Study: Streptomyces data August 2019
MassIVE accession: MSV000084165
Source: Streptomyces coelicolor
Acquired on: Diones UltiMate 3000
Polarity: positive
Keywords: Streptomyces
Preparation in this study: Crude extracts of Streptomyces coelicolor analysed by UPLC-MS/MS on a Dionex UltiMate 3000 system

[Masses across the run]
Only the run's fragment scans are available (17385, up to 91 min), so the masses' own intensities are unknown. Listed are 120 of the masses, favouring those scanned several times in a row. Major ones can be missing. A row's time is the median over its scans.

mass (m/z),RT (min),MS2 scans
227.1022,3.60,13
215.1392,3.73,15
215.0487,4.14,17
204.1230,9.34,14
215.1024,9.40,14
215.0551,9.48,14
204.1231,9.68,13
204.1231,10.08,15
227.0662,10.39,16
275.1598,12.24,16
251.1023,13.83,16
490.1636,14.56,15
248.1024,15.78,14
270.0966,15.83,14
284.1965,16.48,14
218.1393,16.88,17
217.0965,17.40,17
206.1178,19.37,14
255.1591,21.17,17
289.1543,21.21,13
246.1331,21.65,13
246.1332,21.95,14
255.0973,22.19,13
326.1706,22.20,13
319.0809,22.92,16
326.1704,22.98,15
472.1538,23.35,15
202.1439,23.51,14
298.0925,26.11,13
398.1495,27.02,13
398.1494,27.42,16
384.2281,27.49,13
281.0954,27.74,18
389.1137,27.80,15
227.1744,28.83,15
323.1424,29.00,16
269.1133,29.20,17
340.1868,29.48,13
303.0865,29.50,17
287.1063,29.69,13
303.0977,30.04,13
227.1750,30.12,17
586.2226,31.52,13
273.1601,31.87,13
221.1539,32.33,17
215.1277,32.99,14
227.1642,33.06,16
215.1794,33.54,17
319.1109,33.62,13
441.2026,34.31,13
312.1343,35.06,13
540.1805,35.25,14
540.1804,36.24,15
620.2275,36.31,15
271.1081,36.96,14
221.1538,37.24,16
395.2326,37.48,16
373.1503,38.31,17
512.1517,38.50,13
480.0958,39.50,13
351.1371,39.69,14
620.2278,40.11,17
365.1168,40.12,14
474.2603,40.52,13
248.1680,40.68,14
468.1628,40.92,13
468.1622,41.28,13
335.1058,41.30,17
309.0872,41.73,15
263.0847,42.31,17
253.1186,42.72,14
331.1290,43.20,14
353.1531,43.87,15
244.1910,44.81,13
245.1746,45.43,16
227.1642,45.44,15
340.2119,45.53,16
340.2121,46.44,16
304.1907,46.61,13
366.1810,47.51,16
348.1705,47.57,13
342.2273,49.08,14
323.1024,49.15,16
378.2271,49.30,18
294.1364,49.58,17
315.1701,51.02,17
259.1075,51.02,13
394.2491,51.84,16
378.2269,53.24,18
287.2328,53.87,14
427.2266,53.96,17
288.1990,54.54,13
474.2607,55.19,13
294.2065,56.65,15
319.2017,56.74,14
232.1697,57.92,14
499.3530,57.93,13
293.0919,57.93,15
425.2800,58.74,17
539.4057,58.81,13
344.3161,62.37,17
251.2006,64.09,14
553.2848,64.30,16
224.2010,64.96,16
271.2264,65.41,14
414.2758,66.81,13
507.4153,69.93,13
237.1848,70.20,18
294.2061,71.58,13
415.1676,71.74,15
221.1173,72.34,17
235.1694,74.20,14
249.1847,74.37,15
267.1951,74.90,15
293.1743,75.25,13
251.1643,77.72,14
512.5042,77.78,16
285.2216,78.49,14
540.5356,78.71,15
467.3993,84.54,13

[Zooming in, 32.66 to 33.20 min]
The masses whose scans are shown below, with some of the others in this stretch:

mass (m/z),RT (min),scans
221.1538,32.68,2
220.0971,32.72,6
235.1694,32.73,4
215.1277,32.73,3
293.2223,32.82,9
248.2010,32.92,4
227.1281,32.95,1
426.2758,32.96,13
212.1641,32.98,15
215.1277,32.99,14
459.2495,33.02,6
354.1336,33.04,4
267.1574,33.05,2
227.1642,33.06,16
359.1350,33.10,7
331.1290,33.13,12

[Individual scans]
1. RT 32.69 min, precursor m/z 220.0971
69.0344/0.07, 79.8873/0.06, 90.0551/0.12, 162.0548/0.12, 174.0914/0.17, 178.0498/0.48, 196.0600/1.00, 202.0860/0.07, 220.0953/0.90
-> Best ion formula, uncertain: C12H14NO3+.

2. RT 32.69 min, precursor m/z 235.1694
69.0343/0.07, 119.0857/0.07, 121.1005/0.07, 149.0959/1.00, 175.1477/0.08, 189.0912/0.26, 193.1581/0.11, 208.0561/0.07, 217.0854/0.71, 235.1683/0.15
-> Best ion formula, uncertain: C15H23O2+. Confidence 0.80.
Peak formulas, by exact mass:
- 235.1683 C15H23O2+ precursor
- 193.1581 C13H21O+ (loss of C2H2O)
- 175.1477 C13H19+ (loss of C2H4O2)
- 149.0959 C10H13O+ (loss of C5H10O)
- 121.1005 C9H13+
- 119.0857 C9H11+
- 69.0343 C4H5O+

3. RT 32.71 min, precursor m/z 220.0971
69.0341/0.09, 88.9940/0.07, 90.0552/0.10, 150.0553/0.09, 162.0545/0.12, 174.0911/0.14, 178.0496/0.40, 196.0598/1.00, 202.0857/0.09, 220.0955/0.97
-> Best ion formula, uncertain: C12H14NO3+.

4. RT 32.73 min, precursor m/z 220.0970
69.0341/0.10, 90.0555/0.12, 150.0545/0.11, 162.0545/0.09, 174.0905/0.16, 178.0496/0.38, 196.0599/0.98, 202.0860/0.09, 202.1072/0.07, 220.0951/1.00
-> Best ion formula, uncertain: C12H14NO3+.

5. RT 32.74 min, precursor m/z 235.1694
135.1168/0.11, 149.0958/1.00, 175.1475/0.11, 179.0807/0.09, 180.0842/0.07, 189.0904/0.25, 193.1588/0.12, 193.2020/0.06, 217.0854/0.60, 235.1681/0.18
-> Best ion formula, uncertain: C15H23O2+. Confidence 0.82.
Peak formulas, by exact mass:
- 235.1681 C15H23O2+ precursor
- 193.1588 C13H21O+ (loss of C2H2O)
- 175.1475 C13H19+ (loss of C2H4O2)
- 149.0958 C10H13O+ (loss of C5H10O)
- 135.1168 C10H15+

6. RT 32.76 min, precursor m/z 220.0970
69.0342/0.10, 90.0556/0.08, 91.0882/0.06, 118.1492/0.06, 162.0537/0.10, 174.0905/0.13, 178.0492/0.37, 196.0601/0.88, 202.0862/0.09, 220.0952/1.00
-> Best ion formula, uncertain: C12H14NO3+.

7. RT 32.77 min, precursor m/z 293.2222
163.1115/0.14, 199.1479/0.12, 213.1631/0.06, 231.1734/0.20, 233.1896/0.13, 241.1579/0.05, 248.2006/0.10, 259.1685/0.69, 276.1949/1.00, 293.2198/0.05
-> Composition C17H29N2O2+; not identified further. Confidence 0.99.
Peak formulas, by exact mass:
- 293.2198 C17H29N2O2+ precursor
- 276.1949 C17H26NO2+ (loss of NH3)
- 248.2006 C16H26NO+ (loss of CH3NO)
- 233.1896 C16H25O+ (loss of CH4N2O)
- 231.1734 C16H23O+ (loss of CH6N2O)
- 213.1631 C16H21+
- 199.1479 C15H19+
- 163.1115 C11H15O+

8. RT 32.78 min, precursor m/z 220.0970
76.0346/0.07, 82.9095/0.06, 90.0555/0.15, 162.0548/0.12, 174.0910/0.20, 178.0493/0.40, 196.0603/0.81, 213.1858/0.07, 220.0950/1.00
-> Best ion formula, uncertain: C12H14NO3+. Confidence 0.84.
Peak formulas, by exact mass:
- 220.0950 C12H14NO3+ precursor
- 178.0493 C9H8NO3+ (loss of C3H6)
- 174.0910 C11H12NO+ (loss of CH2O2)
- 162.0548 C9H8NO2+ (loss of C3H6O)
- 90.0555 C3H8NO2+

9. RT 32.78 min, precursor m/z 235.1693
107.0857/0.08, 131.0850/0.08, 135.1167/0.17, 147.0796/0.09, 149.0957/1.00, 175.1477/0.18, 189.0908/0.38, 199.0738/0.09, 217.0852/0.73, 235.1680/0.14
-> Best ion formula, uncertain: C15H23O2+. Confidence 0.77.
Peak formulas, by exact mass:
- 235.1680 C15H23O2+ precursor
- 175.1477 C13H19+ (loss of C2H4O2)
- 149.0957 C10H13O+ (loss of C5H10O)
- 147.0796 C10H11O+ (loss of C5H12O)
- 135.1167 C10H15+
- 131.0850 C10H11+
- 107.0857 C8H11+

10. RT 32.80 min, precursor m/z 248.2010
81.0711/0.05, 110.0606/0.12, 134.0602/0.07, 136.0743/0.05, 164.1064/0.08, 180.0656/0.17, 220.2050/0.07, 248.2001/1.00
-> C16H26NO+; most likely C16H25NO as [M+H]+. No structure assigned. Confidence 0.78.
Peak formulas, by exact mass:
- 248.2001 C16H26NO+ precursor
- 220.2050 C15H26N+ (loss of CO)
- 164.1064 C10H14NO+ (loss of C6H12)
- 136.0743 C8H10NO+
- 134.0602 C8H8NO+
- 110.0606 C6H8NO+
- 81.0711 C6H9+

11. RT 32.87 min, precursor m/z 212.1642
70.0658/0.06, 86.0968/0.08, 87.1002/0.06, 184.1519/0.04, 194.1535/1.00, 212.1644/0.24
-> C12H22NO2+; most likely C12H21NO2 as [M+H]+. No structure assigned. Confidence 0.76.
Peak formulas, by exact mass:
- 212.1644 C12H22NO2+ precursor
- 194.1535 C12H20NO+ (loss of H2O)
- 86.0968 C5H12N+
- 70.0658 C4H8N+

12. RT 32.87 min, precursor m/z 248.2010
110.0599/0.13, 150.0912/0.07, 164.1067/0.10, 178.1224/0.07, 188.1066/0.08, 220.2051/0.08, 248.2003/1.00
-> C16H26NO+; most likely C16H25NO as [M+H]+. No structure assigned. Confidence 0.82.
Peak formulas, by exact mass:
- 248.2003 C16H26NO+ precursor
- 220.2051 C15H26N+ (loss of CO)
- 178.1224 C11H16NO+ (loss of C5H10)
- 164.1067 C10H14NO+ (loss of C6H12)
- 150.0912 C9H12NO+ (loss of C7H14)
- 110.0599 C6H8NO+

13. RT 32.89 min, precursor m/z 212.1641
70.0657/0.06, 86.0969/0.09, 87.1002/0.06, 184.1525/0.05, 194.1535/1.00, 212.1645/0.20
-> C12H22NO2+; most likely C12H21NO2 as [M+H]+. No structure assigned. Confidence 0.76.
Peak formulas, by exact mass:
- 212.1645 C12H22NO2+ precursor
- 194.1535 C12H20NO+ (loss of H2O)
- 86.0969 C5H12N+
- 70.0657 C4H8N+

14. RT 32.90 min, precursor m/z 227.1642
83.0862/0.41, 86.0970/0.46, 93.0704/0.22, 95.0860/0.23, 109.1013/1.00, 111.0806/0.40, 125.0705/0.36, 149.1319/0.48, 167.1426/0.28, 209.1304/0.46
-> Precursor loses C2H4O2 to 167.1426. Low-mass fragments fit 109.1013 C8H13+, 95.0860 C7H11+, 93.0704 C7H9+, 83.0862 C6H11+. No formula scored well. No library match.

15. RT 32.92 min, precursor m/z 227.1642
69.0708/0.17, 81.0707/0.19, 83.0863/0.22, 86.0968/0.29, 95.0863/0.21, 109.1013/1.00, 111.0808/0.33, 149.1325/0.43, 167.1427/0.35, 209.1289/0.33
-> Precursor loses C2H4O2 to 167.1427. Low-mass fragments fit 149.1325 C11H17+, 109.1013 C8H13+, 95.0863 C7H11+, 83.0863 C6H11+, 81.0707 C6H9+, 69.0708 C5H9+. No formula scored well. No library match.

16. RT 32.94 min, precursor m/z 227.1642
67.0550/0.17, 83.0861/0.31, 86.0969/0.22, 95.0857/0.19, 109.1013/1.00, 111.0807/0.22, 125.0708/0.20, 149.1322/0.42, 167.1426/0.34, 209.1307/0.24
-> Precursor loses C2H4O2 to 167.1426. Low-mass fragments fit 149.1322 C11H17+, 109.1013 C8H13+, 95.0857 C7H11+, 83.0861 C6H11+, 67.0550 C5H7+. No formula scored well. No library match.

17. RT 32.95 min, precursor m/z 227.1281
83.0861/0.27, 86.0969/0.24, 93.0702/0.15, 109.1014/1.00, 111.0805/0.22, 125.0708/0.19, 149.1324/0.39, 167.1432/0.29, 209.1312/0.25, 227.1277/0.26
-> Low-mass fragments fit 149.1324 C11H17+, 109.1014 C8H13+, 93.0702 C7H9+, 86.0969 C5H12N+, 83.0861 C6H11+. No formula scored well. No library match.

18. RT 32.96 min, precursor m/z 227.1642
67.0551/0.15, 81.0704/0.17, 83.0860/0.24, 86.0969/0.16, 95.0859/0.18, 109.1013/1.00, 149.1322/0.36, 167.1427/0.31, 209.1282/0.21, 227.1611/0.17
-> Precursor loses C2H4O2 to 167.1427. Low-mass fragments fit 149.1322 C11H17+, 109.1013 C8H13+, 95.0859 C7H11+, 83.0860 C6H11+, 81.0704 C6H9+, 67.0551 C5H7+. No formula scored well. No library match.

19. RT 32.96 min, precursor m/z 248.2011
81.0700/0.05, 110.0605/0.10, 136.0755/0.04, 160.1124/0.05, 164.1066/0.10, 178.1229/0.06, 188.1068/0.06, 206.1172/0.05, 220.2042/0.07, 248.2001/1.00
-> Best ion formula, uncertain: C16H26NO+. Confidence 0.70.
Peak formulas, by exact mass:
- 248.2001 C16H26NO+ precursor
- 220.2042 C15H26N+ (loss of CO)
- 178.1229 C11H16NO+ (loss of C5H10)
- 164.1066 C10H14NO+ (loss of C6H12)
- 160.1124 C11H14N+ (loss of C5H12O)
- 136.0755 C8H10NO+
- 110.0605 C6H8NO+
- 81.0700 C6H9+

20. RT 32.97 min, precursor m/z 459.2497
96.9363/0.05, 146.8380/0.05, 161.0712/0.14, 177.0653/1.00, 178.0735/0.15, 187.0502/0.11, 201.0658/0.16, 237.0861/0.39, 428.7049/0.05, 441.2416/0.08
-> Formula candidates: C25H35N2O6+, score 0.46. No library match.

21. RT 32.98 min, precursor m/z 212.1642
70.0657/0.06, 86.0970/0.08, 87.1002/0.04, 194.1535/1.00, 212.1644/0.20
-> C12H22NO2+; most likely C12H21NO2 as [M+H]+. No structure assigned. Confidence 0.76.
Peak formulas, by exact mass:
- 212.1644 C12H22NO2+ precursor
- 194.1535 C12H20NO+ (loss of H2O)
- 86.0970 C5H12N+
- 70.0657 C4H8N+

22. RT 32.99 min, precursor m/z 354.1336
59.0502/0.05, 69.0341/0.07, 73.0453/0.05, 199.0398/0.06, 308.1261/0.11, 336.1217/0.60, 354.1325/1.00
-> Best ion formula, uncertain: C20H20NO5+. This scan alone may not settle the call. Confidence 0.83.
Peak formulas, by exact mass:
- 354.1325 C20H20NO5+ precursor
- 336.1217 C20H18NO4+ (loss of H2O)
- 308.1261 C19H18NO3+ (loss of CH2O2)
- 199.0398 C12H7O3+
- 69.0341 C4H5O+
- 59.0502 C3H7O+

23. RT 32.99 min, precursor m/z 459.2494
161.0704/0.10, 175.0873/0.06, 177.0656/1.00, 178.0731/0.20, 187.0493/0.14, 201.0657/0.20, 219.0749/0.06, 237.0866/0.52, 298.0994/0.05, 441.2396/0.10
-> Formula candidates: C25H35N2O6+, score 0.54. If right, neutral C25H34N2O6, [M+H]+. Under C25H35N2O6+: fragment formulas: 441.2396 C25H33N2O5+, 237.0866 C11H13N2O4+, 219.0749 C11H11N2O3+, 201.0657 C11H9N2O2+, 187.0493 C10H7N2O2+, 177.0656 C9H9N2O2+, 175.0873 C10H11N2O+, 161.0704 C9H9N2O+. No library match.

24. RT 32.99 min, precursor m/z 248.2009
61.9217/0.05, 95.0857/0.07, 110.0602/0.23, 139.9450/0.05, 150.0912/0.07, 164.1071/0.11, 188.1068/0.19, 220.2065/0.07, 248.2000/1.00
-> C16H26NO+; most likely C16H25NO as [M+H]+. No structure assigned. Confidence 0.77.
Peak formulas, by exact mass:
- 248.2000 C16H26NO+ precursor
- 220.2065 C15H26N+ (loss of CO)
- 164.1071 C10H14NO+ (loss of C6H12)
- 150.0912 C9H12NO+ (loss of C7H14)
- 110.0602 C6H8NO+
- 95.0857 C7H11+

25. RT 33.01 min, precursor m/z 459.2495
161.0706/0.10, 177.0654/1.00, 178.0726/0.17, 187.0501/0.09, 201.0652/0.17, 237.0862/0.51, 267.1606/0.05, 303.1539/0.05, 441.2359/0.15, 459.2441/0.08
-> Precursor loses H2O to 441.2359. Formula candidates: C25H35N2O6+, score 0.59. If right, neutral C25H34N2O6, [M+H]+. Under C25H35N2O6+: assigned product ions: 441.2359 C25H33N2O5+, 303.1539 C13H23N2O6+, 237.0862 C11H13N2O4+, 201.0652 C11H9N2O2+, 187.0501 C10H7N2O2+, 177.0654 C9H9N2O2+, 161.0706 C9H9N2O+. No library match.

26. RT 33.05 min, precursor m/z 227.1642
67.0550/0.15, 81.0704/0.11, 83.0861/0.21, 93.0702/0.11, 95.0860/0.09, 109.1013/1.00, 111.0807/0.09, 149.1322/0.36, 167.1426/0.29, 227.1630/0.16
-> Composition C13H23O3+; not identified further. Confidence 1.00.
Peak formulas, by exact mass:
- 227.1630 C13H23O3+ precursor
- 167.1426 C11H19O+ (loss of C2H4O2)
- 149.1322 C11H17+ (loss of C2H6O3)
- 111.0807 C7H11O+
- 109.1013 C8H13+
- 95.0860 C7H11+
- 93.0702 C7H9+
- 83.0861 C6H11+
- 81.0704 C6H9+
- 67.0550 C5H7+

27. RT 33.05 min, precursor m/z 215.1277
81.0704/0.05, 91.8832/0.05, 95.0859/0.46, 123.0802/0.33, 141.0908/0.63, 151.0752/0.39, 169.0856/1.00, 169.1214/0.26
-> C11H19O4+; most likely C11H18O4 as [M+H]+. No structure assigned. Confidence 0.99.
Peak formulas, by exact mass:
- 169.1214 C10H17O2+ (loss of CH2O2)
- 169.0856 C9H13O3+ (loss of C2H6O)
- 151.0752 C9H11O2+
- 141.0908 C8H13O2+ (loss of C3H6O2)
- 123.0802 C8H11O+ (loss of C3H8O3)
- 95.0859 C7H11+
- 81.0704 C6H9+

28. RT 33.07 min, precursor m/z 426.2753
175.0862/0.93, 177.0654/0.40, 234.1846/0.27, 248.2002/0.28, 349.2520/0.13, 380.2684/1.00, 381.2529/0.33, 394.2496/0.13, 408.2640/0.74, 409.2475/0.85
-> Composition C25H36N3O3+; not identified further. Confidence 1.00.
Peak formulas, by exact mass:
- 409.2475 C25H33N2O3+ (loss of NH3)
- 408.2640 C25H34N3O2+ (loss of H2O)
- 394.2496 C24H32N3O2+ (loss of CH4O)
- 381.2529 C24H33N2O2+ (loss of CH3NO)
- 380.2684 C24H34N3O+ (loss of CH2O2)
- 248.2002 C16H26NO+
- 234.1846 C15H24NO+
- 177.0654 C9H9N2O2+
- 175.0862 C10H11N2O+

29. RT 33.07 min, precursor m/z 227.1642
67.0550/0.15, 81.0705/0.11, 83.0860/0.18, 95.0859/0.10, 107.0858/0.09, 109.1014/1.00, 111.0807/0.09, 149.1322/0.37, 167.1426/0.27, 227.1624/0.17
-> Composition C13H23O3+; not identified further. Confidence 1.00.
Peak formulas, by exact mass:
- 227.1624 C13H23O3+ precursor
- 167.1426 C11H19O+ (loss of C2H4O2)
- 149.1322 C11H17+ (loss of C2H6O3)
- 111.0807 C7H11O+
- 109.1014 C8H13+
- 107.0858 C8H11+
- 95.0859 C7H11+
- 83.0860 C6H11+
- 81.0705 C6H9+
- 67.0550 C5H7+

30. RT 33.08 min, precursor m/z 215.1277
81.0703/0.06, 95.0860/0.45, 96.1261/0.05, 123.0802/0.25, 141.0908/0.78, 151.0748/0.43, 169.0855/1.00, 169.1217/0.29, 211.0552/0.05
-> C11H19O4+; most likely C11H18O4 as [M+H]+. No structure assigned. Confidence 0.99.
Peak formulas, by exact mass:
- 169.1217 C10H17O2+ (loss of CH2O2)
- 169.0855 C9H13O3+ (loss of C2H6O)
- 151.0748 C9H11O2+
- 141.0908 C8H13O2+ (loss of C3H6O2)
- 123.0802 C8H11O+ (loss of C3H8O3)
- 95.0860 C7H11+
- 81.0703 C6H9+

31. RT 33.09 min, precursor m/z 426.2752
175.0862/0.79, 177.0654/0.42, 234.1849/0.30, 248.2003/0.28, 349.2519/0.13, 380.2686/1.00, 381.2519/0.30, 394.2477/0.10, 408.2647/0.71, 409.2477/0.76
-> Composition C25H36N3O3+; not identified further. Confidence 1.00.
Peak formulas, by exact mass:
- 409.2477 C25H33N2O3+ (loss of NH3)
- 408.2647 C25H34N3O2+ (loss of H2O)
- 394.2477 C24H32N3O2+ (loss of CH4O)
- 381.2519 C24H33N2O2+ (loss of CH3NO)
- 380.2686 C24H34N3O+ (loss of CH2O2)
- 248.2003 C16H26NO+
- 234.1849 C15H24NO+
- 177.0654 C9H9N2O2+
- 175.0862 C10H11N2O+

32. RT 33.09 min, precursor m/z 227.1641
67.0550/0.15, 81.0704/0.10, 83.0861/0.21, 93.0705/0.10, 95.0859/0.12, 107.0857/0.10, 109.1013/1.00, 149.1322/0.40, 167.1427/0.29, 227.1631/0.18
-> Composition C13H23O3+; not identified further. Confidence 1.00.
Peak formulas, by exact mass:
- 227.1631 C13H23O3+ precursor
- 167.1427 C11H19O+ (loss of C2H4O2)
- 149.1322 C11H17+ (loss of C2H6O3)
- 109.1013 C8H13+
- 107.0857 C8H11+
- 95.0859 C7H11+
- 93.0705 C7H9+
- 83.0861 C6H11+
- 81.0704 C6H9+
- 67.0550 C5H7+

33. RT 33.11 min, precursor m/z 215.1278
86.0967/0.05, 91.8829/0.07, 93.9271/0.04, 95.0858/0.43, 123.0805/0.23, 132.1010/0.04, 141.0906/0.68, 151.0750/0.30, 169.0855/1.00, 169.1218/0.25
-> C11H19O4+; most likely C11H18O4 as [M+H]+. No structure assigned. Confidence 0.99.
Peak formulas, by exact mass:
- 169.1218 C10H17O2+ (loss of CH2O2)
- 169.0855 C9H13O3+ (loss of C2H6O)
- 151.0750 C9H11O2+
- 141.0906 C8H13O2+ (loss of C3H6O2)
- 123.0805 C8H11O+ (loss of C3H8O3)
- 95.0858 C7H11+

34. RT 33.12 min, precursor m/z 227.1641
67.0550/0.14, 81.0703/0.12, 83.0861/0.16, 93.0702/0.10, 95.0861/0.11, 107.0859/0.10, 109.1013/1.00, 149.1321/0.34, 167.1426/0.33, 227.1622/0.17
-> Composition C13H23O3+; not identified further. Confidence 1.00.
Peak formulas, by exact mass:
- 227.1622 C13H23O3+ precursor
- 167.1426 C11H19O+ (loss of C2H4O2)
- 149.1321 C11H17+ (loss of C2H6O3)
- 109.1013 C8H13+
- 107.0859 C8H11+
- 95.0861 C7H11+
- 93.0702 C7H9+
- 83.0861 C6H11+
- 81.0703 C6H9+
- 67.0550 C5H7+

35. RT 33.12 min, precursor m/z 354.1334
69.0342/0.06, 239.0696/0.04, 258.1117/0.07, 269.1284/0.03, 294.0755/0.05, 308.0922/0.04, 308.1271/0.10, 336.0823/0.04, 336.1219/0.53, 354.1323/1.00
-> Best ion formula, uncertain: C20H20NO5+. This scan alone may not settle the call. Confidence 0.81.
Peak formulas, by exact mass:
- 354.1323 C20H20NO5+ precursor
- 336.1219 C20H18NO4+ (loss of H2O)
- 308.1271 C19H18NO3+ (loss of CH2O2)
- 308.0922 C18H14NO4+ (loss of C2H6O)
- 294.0755 C17H12NO4+ (loss of C3H8O)
- 258.1117 C15H16NO3+ (loss of C5H4O2)
- 239.0696 C15H11O3+
- 69.0342 C4H5O+

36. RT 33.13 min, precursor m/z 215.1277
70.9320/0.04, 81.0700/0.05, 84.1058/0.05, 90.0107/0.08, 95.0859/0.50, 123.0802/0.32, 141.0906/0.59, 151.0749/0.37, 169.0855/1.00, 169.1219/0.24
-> C11H19O4+; most likely C11H18O4 as [M+H]+. No structure assigned. Confidence 0.99.
Peak formulas, by exact mass:
- 169.1219 C10H17O2+ (loss of CH2O2)
- 169.0855 C9H13O3+ (loss of C2H6O)
- 151.0749 C9H11O2+
- 141.0906 C8H13O2+ (loss of C3H6O2)
- 123.0802 C8H11O+ (loss of C3H8O3)
- 95.0859 C7H11+
- 81.0700 C6H9+

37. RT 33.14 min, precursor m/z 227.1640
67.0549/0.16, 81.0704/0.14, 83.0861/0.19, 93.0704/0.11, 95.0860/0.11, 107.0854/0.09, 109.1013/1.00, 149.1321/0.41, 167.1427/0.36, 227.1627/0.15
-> Composition C13H23O3+; not identified further. Confidence 1.00.
Peak formulas, by exact mass:
- 227.1627 C13H23O3+ precursor
- 167.1427 C11H19O+ (loss of C2H4O2)
- 149.1321 C11H17+ (loss of C2H6O3)
- 109.1013 C8H13+
- 107.0854 C8H11+
- 95.0860 C7H11+
- 93.0704 C7H9+
- 83.0861 C6H11+
- 81.0704 C6H9+
- 67.0549 C5H7+

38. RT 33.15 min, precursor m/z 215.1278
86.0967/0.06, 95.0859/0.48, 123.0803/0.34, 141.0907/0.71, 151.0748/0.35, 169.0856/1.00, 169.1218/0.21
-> C11H19O4+; most likely C11H18O4 as [M+H]+. No structure assigned. Confidence 0.99.
Peak formulas, by exact mass:
- 169.1218 C10H17O2+ (loss of CH2O2)
- 169.0856 C9H13O3+ (loss of C2H6O)
- 151.0748 C9H11O2+
- 141.0907 C8H13O2+ (loss of C3H6O2)
- 123.0803 C8H11O+ (loss of C3H8O3)
- 95.0859 C7H11+

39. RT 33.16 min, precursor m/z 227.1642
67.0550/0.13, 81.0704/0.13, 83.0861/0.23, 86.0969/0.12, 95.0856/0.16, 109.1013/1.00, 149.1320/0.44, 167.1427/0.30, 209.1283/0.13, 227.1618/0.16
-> Formula only (level 4): ion C13H23O3+; adduct uncertain.
Peak formulas, by exact mass:
- 227.1618 C13H23O3+ precursor
- 167.1427 C11H19O+ (loss of C2H4O2)
- 149.1320 C11H17+ (loss of C2H6O3)
- 109.1013 C8H13+
- 95.0856 C7H11+
- 83.0861 C6H11+
- 81.0704 C6H9+
- 67.0550 C5H7+

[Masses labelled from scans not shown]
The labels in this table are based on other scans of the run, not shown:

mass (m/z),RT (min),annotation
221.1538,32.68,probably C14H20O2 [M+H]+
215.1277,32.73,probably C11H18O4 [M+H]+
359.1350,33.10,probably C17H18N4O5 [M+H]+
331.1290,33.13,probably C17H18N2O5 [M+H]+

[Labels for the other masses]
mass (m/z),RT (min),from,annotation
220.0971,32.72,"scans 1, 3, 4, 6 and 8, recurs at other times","tentatively C12H14NO3+ (perhaps background, or a peak's tail)"
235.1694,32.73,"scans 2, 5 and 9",tentatively C15H23O2+
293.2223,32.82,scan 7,C17H29N2O2+
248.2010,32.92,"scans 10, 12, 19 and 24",probably C16H25NO [M+H]+
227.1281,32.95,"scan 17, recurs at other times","no label (perhaps background, or a peak's tail)"
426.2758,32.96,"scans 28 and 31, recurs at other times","C25H36N3O3+ (perhaps background, or a peak's tail)"
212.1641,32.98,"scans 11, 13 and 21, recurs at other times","probably C12H21NO2 [M+H]+ (perhaps background, or a peak's tail)"
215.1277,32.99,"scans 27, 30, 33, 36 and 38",probably C11H18O4 [M+H]+
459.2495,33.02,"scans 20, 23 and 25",no label
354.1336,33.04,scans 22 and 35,tentatively C20H20NO5+
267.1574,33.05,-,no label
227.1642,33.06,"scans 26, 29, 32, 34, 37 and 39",C13H23O3+